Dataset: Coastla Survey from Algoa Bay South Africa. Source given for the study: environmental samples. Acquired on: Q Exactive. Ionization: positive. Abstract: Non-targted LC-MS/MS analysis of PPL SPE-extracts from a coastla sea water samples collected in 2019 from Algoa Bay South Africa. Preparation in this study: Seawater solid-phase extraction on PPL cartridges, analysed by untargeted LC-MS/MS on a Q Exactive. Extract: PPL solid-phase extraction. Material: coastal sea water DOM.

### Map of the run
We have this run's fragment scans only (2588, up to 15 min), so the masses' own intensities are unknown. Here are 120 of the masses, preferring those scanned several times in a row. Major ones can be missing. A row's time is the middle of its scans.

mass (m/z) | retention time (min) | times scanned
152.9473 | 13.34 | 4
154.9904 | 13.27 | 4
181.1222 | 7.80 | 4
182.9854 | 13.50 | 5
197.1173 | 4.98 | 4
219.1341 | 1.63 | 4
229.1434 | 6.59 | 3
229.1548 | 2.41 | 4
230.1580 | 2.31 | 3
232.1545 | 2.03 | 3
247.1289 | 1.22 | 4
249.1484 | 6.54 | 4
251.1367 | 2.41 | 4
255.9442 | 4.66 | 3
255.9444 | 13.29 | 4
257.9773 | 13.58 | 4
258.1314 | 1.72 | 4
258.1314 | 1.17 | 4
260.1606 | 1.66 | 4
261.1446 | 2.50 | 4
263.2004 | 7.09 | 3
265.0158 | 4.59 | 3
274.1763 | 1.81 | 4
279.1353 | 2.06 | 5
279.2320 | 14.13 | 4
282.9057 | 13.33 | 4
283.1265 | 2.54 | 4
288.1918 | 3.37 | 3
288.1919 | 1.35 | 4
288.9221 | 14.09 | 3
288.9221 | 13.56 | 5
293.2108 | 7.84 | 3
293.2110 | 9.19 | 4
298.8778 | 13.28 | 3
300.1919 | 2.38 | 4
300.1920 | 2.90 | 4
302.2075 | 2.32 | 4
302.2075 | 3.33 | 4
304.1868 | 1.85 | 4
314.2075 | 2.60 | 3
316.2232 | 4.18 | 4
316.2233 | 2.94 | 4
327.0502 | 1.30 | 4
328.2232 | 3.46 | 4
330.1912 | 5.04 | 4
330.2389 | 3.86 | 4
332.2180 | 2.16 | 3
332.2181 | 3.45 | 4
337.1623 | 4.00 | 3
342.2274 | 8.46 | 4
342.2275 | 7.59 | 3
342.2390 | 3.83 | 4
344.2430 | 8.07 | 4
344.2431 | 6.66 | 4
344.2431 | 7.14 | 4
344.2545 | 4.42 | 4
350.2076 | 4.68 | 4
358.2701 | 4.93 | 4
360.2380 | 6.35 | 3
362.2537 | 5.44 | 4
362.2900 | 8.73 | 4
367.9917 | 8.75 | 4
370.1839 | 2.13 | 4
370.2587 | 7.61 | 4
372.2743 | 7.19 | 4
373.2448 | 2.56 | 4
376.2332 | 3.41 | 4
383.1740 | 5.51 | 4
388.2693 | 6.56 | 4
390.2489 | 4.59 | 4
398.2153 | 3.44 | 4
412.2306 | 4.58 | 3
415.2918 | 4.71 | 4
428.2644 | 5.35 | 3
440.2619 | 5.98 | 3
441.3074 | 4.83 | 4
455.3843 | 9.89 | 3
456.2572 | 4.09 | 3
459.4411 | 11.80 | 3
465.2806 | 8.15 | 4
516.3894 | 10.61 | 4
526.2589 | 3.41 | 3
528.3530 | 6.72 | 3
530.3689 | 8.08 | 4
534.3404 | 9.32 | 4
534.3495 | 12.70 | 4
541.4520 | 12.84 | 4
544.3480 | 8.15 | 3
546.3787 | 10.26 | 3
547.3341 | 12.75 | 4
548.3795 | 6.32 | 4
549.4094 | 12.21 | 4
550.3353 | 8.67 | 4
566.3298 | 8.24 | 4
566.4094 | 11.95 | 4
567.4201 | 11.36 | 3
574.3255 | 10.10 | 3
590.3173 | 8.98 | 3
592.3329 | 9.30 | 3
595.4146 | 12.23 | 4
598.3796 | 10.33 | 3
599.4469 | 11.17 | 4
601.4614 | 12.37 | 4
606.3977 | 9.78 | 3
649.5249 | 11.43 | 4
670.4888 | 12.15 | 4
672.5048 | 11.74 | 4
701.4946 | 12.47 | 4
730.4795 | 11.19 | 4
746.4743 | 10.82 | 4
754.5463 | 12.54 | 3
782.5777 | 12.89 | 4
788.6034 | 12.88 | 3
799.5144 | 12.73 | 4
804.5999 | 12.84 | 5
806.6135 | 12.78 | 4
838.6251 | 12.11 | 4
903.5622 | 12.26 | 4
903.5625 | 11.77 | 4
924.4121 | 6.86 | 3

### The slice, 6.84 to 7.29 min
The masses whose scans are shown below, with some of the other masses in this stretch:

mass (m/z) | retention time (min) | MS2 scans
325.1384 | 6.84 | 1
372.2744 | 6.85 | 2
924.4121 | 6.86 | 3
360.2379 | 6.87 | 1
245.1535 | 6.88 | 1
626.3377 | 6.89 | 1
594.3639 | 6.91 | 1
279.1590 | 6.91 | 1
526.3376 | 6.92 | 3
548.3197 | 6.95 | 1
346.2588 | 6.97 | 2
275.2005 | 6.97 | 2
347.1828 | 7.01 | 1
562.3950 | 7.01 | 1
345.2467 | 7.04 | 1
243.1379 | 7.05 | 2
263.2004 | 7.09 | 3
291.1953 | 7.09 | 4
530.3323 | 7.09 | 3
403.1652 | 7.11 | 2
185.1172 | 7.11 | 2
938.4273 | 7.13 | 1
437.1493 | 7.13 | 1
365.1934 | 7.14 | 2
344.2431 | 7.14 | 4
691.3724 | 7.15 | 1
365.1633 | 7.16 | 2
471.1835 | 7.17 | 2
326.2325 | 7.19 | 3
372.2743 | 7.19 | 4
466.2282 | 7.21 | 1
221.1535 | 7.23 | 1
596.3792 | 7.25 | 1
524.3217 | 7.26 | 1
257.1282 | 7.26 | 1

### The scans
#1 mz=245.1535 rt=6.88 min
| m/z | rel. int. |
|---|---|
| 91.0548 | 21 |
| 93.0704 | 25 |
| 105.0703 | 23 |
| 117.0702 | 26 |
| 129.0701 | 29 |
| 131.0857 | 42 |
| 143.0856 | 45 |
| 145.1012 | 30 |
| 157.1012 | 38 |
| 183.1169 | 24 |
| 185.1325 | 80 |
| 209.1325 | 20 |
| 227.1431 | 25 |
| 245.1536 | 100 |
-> Ion formula C16H21O2+; adduct and structure open.

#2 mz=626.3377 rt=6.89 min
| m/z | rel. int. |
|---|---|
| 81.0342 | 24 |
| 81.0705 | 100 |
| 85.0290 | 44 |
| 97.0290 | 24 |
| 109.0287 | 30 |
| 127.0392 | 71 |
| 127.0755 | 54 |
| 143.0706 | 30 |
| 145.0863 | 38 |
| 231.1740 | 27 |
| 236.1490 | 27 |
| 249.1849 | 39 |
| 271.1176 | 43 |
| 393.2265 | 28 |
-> Ion formula probably C28H52NO14+.

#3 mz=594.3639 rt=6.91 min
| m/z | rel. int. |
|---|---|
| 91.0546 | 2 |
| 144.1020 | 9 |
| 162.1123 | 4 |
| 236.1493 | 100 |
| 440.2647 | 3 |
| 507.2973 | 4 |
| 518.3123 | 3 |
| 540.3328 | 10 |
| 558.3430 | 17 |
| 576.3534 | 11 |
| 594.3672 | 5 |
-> Ion formula probably C32H52NO9+.

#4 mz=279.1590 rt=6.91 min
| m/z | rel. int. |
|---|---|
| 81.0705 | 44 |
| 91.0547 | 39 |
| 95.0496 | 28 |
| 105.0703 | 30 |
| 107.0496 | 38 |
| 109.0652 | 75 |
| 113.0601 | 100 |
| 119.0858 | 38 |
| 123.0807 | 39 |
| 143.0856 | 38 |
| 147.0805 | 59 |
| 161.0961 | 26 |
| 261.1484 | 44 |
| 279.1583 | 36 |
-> Ion formula C16H23O4+; adduct and structure open.

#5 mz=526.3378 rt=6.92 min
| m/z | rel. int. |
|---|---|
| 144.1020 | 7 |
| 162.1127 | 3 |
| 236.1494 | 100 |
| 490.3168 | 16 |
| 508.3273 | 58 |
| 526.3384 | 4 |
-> C28H48NO8+; most likely C28H47NO8 as [M+H]+. No structure assigned.

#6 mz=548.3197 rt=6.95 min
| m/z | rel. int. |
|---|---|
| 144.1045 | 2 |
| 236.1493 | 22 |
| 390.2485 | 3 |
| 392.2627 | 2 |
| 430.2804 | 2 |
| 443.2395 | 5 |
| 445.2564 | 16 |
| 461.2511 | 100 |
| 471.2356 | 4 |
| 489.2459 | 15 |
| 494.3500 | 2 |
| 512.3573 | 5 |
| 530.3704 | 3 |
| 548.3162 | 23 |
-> Appears at about the same time as scan 5, and together they fit one molecule, C28H47NO8, as [M+H]+ there and [M+Na]+ here. That would make the ion C28H47NNaO8+.

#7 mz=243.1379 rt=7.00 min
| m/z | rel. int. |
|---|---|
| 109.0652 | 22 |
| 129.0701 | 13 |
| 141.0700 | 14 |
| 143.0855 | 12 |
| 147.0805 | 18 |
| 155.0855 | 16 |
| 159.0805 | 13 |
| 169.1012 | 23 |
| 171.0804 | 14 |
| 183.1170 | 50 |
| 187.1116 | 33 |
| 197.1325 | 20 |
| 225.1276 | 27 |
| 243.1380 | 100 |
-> Ion formula C16H19O2+; adduct and structure open.

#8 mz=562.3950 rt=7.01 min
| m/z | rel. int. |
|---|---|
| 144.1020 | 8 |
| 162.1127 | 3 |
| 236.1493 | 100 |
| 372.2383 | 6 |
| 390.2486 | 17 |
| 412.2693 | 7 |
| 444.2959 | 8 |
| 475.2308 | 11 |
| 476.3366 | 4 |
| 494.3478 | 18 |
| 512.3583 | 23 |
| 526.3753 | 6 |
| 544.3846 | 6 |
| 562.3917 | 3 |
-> Ion formula probably C29H56NO9+.

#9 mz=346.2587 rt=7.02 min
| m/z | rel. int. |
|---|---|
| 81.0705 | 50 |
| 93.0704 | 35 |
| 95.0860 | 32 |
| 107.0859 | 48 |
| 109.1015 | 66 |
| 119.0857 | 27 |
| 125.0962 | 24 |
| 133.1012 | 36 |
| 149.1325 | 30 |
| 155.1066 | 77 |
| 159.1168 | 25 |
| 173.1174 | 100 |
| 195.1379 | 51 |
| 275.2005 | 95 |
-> C18H36NO5+; most likely C18H32O5 as [M+NH4]+. No structure assigned. Class: Fatty Acyls.

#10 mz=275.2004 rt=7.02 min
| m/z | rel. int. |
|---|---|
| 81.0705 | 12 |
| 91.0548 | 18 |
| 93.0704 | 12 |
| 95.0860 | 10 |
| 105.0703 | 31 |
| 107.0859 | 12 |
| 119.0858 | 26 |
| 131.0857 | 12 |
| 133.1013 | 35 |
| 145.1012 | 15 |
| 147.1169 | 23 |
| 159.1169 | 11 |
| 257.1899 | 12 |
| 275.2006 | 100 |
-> Ion formula C18H27O2+; adduct and structure open.

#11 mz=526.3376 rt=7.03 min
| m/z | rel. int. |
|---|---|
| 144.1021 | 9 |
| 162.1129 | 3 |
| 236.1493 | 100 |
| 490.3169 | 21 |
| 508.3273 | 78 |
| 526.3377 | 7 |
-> C28H48NO8+; most likely C28H47NO8 as [M+H]+. No structure assigned.

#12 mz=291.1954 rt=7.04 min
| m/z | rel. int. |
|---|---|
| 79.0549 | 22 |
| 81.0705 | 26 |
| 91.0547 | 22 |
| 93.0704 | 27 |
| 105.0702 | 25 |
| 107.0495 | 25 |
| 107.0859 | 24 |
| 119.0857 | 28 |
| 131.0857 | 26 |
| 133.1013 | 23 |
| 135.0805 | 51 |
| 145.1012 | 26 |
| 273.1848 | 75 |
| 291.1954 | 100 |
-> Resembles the [M+H]+ spectrum of 8-[3-oxo-2-[(E)-pent-2-enyl]cyclopenten-1-yl]octanoic acid (CCC=CCC1=C(CCCCCCCC(=O)O)CCC1=O, m/z 293.2111); the precursor differs by -H2. Likely C18H26O3, observed as [M+H]+. Probably two fewer hydrogens (one more ring or double bond); the site is not known. The scaffold is a hypothesis.

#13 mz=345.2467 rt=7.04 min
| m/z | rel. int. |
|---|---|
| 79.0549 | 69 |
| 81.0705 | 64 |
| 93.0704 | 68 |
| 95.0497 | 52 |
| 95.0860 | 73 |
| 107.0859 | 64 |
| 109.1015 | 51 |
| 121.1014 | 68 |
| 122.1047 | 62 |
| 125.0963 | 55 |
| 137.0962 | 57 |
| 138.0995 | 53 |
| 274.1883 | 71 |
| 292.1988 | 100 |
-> C18H34NO5+; most likely C18H30O5 as [M+NH4]+. No structure assigned. The selected precursor is its M+1 isotope peak.

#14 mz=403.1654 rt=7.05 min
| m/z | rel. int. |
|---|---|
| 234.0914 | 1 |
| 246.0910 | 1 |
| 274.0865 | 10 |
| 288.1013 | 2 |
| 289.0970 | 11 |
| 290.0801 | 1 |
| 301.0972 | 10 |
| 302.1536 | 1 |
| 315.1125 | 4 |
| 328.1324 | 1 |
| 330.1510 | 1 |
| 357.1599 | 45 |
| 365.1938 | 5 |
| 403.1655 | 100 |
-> Ion formula probably C24H23N2O4+.

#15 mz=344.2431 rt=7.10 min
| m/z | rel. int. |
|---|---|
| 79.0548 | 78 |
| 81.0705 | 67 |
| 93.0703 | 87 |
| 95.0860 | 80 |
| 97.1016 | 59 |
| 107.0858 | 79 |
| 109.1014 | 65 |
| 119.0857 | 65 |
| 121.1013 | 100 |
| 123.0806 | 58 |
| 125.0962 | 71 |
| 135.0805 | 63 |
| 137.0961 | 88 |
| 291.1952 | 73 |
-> Ion formula C18H34NO5+; adduct and structure open.

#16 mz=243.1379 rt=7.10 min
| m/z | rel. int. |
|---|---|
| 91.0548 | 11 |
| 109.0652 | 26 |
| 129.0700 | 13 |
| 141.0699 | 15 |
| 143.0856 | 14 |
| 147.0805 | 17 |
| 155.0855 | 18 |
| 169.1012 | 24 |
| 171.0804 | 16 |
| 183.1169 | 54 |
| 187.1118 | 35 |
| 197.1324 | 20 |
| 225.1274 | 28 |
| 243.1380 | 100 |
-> Ion formula C16H19O2+; adduct and structure open.

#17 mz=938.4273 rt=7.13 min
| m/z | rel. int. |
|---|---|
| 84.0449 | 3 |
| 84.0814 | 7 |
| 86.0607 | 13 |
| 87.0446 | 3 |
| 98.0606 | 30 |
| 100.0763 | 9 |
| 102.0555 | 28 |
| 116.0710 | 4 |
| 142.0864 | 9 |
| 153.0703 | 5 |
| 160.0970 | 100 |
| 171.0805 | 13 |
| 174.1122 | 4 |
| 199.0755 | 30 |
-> Fragments with one fitting formula: 160.0970 C7H14NO3+, 102.0555 C4H8NO2+, 100.0763 C5H10NO+, 98.0606 C5H8NO+, 86.0607 C4H8NO+.

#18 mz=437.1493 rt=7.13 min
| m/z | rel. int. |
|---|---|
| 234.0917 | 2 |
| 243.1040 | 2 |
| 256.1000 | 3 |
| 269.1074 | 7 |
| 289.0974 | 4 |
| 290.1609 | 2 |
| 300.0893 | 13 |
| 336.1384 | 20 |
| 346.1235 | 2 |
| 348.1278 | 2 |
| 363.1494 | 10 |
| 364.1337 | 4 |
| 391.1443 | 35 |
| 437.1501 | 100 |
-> Mass differences fit CH2O2 to 391.1443, C2H2O3 to 363.1494. C27H21N2O4+; most likely C27H20N2O4 as [M+H]+. No structure assigned.

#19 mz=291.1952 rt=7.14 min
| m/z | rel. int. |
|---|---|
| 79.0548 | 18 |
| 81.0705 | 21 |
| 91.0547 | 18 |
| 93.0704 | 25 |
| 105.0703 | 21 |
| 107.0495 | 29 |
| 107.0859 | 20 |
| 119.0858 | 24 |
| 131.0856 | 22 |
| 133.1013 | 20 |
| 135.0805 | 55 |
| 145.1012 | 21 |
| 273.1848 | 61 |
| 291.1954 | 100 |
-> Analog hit: 8-[3-oxo-2-[(E)-pent-2-enyl]cyclopenten-1-yl]octanoic acid | CCC=CCC1=C(CCCCCCCC(=O)O)CCC1=O | [M+H]+ | delta -2.0157 | -H2. Ion C18H27O3+, neutral C18H26O3. Likely change: two fewer hydrogens (one more ring or double bond). The link is tentative.

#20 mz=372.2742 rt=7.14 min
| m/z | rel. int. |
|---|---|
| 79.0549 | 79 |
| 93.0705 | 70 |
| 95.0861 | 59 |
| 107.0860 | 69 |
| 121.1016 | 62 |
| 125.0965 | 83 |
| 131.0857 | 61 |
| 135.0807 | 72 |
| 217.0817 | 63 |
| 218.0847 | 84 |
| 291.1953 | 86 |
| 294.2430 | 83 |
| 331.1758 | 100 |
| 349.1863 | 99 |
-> Ion formula C20H38NO5+; adduct and structure open.

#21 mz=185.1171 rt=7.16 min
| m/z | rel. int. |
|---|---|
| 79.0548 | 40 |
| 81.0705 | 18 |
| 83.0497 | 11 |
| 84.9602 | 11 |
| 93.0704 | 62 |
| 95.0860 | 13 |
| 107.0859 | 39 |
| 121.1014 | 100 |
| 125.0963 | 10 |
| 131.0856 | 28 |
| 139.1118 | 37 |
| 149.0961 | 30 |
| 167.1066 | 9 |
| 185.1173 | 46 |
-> Ion formula C10H17O3+; adduct and structure open.

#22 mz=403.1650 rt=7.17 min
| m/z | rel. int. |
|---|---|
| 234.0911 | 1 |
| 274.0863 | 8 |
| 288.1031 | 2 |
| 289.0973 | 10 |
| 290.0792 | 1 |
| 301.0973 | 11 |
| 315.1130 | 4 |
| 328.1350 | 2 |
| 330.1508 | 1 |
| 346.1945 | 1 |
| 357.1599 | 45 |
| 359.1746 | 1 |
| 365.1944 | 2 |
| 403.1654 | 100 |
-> Ion formula probably C24H23N2O4+.

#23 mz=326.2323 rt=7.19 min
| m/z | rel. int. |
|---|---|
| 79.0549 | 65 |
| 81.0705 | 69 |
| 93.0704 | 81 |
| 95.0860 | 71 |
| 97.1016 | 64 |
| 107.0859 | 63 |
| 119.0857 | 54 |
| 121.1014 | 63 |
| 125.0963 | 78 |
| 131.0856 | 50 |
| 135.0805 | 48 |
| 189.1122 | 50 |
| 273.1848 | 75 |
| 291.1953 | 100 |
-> Ion formula C18H32NO4+; adduct and structure open.

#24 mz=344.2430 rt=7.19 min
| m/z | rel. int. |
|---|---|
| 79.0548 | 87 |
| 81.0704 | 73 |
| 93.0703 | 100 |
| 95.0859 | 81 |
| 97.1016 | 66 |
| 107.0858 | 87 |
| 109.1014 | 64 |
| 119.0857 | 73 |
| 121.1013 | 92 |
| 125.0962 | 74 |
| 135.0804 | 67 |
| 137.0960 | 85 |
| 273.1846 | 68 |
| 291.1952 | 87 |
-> Ion formula C18H34NO5+; adduct and structure open.

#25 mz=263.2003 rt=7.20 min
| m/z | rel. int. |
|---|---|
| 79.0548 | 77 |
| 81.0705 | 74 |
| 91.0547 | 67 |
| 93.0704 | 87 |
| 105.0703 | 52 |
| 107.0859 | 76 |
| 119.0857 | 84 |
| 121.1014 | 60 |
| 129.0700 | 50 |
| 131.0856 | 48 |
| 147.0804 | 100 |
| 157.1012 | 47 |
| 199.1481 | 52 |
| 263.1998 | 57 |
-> Ion formula C17H27O2+; adduct and structure open.

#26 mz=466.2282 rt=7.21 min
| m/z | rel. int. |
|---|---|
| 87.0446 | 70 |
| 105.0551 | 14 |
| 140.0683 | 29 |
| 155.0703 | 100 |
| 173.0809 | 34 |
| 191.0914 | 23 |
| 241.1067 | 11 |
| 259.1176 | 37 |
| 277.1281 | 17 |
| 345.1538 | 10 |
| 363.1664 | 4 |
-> [M+NH4]+ of C20H32O11, probably CC(O)CC(=O)OC(C)CC(=O)OC(C)CC(=O)OC(C)CC(=O)OC(C)CC(=O)O.
Ranked candidates for C20H32O11 [M+NH4]+: CC(O)CC(=O)OC(C)CC(=O)OC(C)CC(=O)OC(C)CC(=O)OC(C)CC(=O)O (0.74); other (0.26)

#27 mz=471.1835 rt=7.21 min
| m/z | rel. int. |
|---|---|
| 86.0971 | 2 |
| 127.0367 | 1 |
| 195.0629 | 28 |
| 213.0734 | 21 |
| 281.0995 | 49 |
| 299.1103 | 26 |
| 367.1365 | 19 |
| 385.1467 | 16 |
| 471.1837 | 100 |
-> Elutes with scan 26, and together they fit one molecule, C20H32O11, as [M+NH4]+ there and [M+Na]+ here. [M+Na]+ of C20H32O11, probably CC(O)CC(=O)OC(C)CC(=O)OC(C)CC(=O)OC(C)CC(=O)OC(C)CC(=O)O.
Ranked candidates for C20H32O11 [M+Na]+: CC(O)CC(=O)OC(C)CC(=O)OC(C)CC(=O)OC(C)CC(=O)OC(C)CC(=O)O (0.78); other (0.22)

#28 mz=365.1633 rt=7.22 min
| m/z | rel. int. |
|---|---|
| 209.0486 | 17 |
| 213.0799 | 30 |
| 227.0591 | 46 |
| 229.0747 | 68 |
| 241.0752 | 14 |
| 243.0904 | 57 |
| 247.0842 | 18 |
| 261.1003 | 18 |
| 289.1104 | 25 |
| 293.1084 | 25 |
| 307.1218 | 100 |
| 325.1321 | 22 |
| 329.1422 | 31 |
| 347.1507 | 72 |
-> Reads as metal adduct ion.

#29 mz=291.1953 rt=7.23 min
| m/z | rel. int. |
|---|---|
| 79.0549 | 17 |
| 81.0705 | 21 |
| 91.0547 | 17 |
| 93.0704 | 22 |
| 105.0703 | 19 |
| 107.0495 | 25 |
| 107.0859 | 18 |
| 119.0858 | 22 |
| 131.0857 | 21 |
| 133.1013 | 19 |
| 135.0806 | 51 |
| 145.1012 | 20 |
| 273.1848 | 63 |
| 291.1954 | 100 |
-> Level 3: related to the [M+H]+ ion of 8-[3-oxo-2-[(E)-pent-2-enyl]cyclopenten-1-yl]octanoic acid, CCC=CCC1=C(CCCCCCCC(=O)O)CCC1=O, with -H2 (-2.0157 Da). Formula C18H26O3, [M+H]+. Probably two fewer hydrogens (one more ring or double bond); the site is not known. The formula is firmer than the structure.

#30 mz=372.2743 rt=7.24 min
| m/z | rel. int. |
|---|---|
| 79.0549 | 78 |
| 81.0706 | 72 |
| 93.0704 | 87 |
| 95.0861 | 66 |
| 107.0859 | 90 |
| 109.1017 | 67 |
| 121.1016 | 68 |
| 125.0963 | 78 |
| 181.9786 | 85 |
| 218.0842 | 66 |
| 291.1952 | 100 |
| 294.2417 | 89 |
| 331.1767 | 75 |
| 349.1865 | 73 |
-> Ion formula C20H38NO5+; adduct and structure open.

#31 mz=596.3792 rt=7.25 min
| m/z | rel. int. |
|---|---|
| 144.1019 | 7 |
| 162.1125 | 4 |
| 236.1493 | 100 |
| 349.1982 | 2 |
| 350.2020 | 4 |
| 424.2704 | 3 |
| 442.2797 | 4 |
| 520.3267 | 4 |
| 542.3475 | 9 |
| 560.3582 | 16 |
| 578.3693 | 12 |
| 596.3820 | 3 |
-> Level 4: C32H54NO9+.

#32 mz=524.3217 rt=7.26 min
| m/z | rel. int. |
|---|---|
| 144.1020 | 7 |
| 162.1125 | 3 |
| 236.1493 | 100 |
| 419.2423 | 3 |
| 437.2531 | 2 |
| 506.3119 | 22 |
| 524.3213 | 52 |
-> The ion is best explained as C28H46NO8+.

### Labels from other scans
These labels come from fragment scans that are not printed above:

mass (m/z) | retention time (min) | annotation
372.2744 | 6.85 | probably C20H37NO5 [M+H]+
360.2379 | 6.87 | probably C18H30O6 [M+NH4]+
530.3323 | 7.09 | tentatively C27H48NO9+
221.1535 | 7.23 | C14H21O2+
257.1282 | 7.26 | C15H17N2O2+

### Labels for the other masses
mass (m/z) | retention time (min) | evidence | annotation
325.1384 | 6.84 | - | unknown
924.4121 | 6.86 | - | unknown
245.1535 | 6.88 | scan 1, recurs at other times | C16H21O2+ (perhaps background, or a peak's tail)
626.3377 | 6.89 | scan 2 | tentatively C28H52NO14+
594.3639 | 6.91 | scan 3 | tentatively C32H52NO9+
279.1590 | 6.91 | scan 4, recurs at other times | C16H23O4+ (perhaps background, or a peak's tail)
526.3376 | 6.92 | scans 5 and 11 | probably C28H47NO8 [M+H]+
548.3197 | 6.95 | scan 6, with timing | probably [M+Na]+ of the molecule that gives 526.3376 (C28H47NO8)
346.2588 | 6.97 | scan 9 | probably C18H32O5 [M+NH4]+
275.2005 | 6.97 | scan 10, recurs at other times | C18H27O2+ (perhaps background, or a peak's tail)
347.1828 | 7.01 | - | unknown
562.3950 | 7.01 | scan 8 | tentatively C29H56NO9+
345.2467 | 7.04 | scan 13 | perhaps an isotope peak of C18H34NO5+
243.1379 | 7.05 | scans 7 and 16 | C16H19O2+
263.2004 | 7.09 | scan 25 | C17H27O2+
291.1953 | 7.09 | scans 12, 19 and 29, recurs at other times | probably C18H26O3 [M+H]+ (perhaps background, or a peak's tail)
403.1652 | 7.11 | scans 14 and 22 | tentatively C24H23N2O4+
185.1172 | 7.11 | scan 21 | C10H17O3+
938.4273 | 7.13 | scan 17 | unknown
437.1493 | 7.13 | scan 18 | probably C27H20N2O4 [M+H]+
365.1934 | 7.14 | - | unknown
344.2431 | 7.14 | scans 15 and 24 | C18H34NO5+
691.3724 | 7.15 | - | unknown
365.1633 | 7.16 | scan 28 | probably a metal adduct ion
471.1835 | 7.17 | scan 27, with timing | probably [M+Na]+ of the molecule that gives 466.2282 (C20H32O11)
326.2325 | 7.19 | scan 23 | C18H32NO4+
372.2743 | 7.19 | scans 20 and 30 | C20H38NO5+
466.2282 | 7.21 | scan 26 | likely CC(O)CC(=O)OC(C)CC(=O)OC(C)CC(=O)OC(C)CC(=O)OC(C)CC(=O)O, C20H32O11 [M+NH4]+
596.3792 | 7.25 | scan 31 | C32H54NO9+
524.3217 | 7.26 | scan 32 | C28H46NO8+

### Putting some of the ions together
- At 6.92 min, 2 masses probably come from one molecule, C28H47NO8: 526.3376 [M+H]+ and 548.3197 [M+Na]+.
- At 7.21 min, 2 masses probably come from one molecule, likely CC(O)CC(=O)OC(C)CC(=O)OC(C)CC(=O)OC(C)CC(=O)OC(C)CC(=O)O (C20H32O11): 466.2282 [M+NH4]+ and 471.1835 [M+Na]+.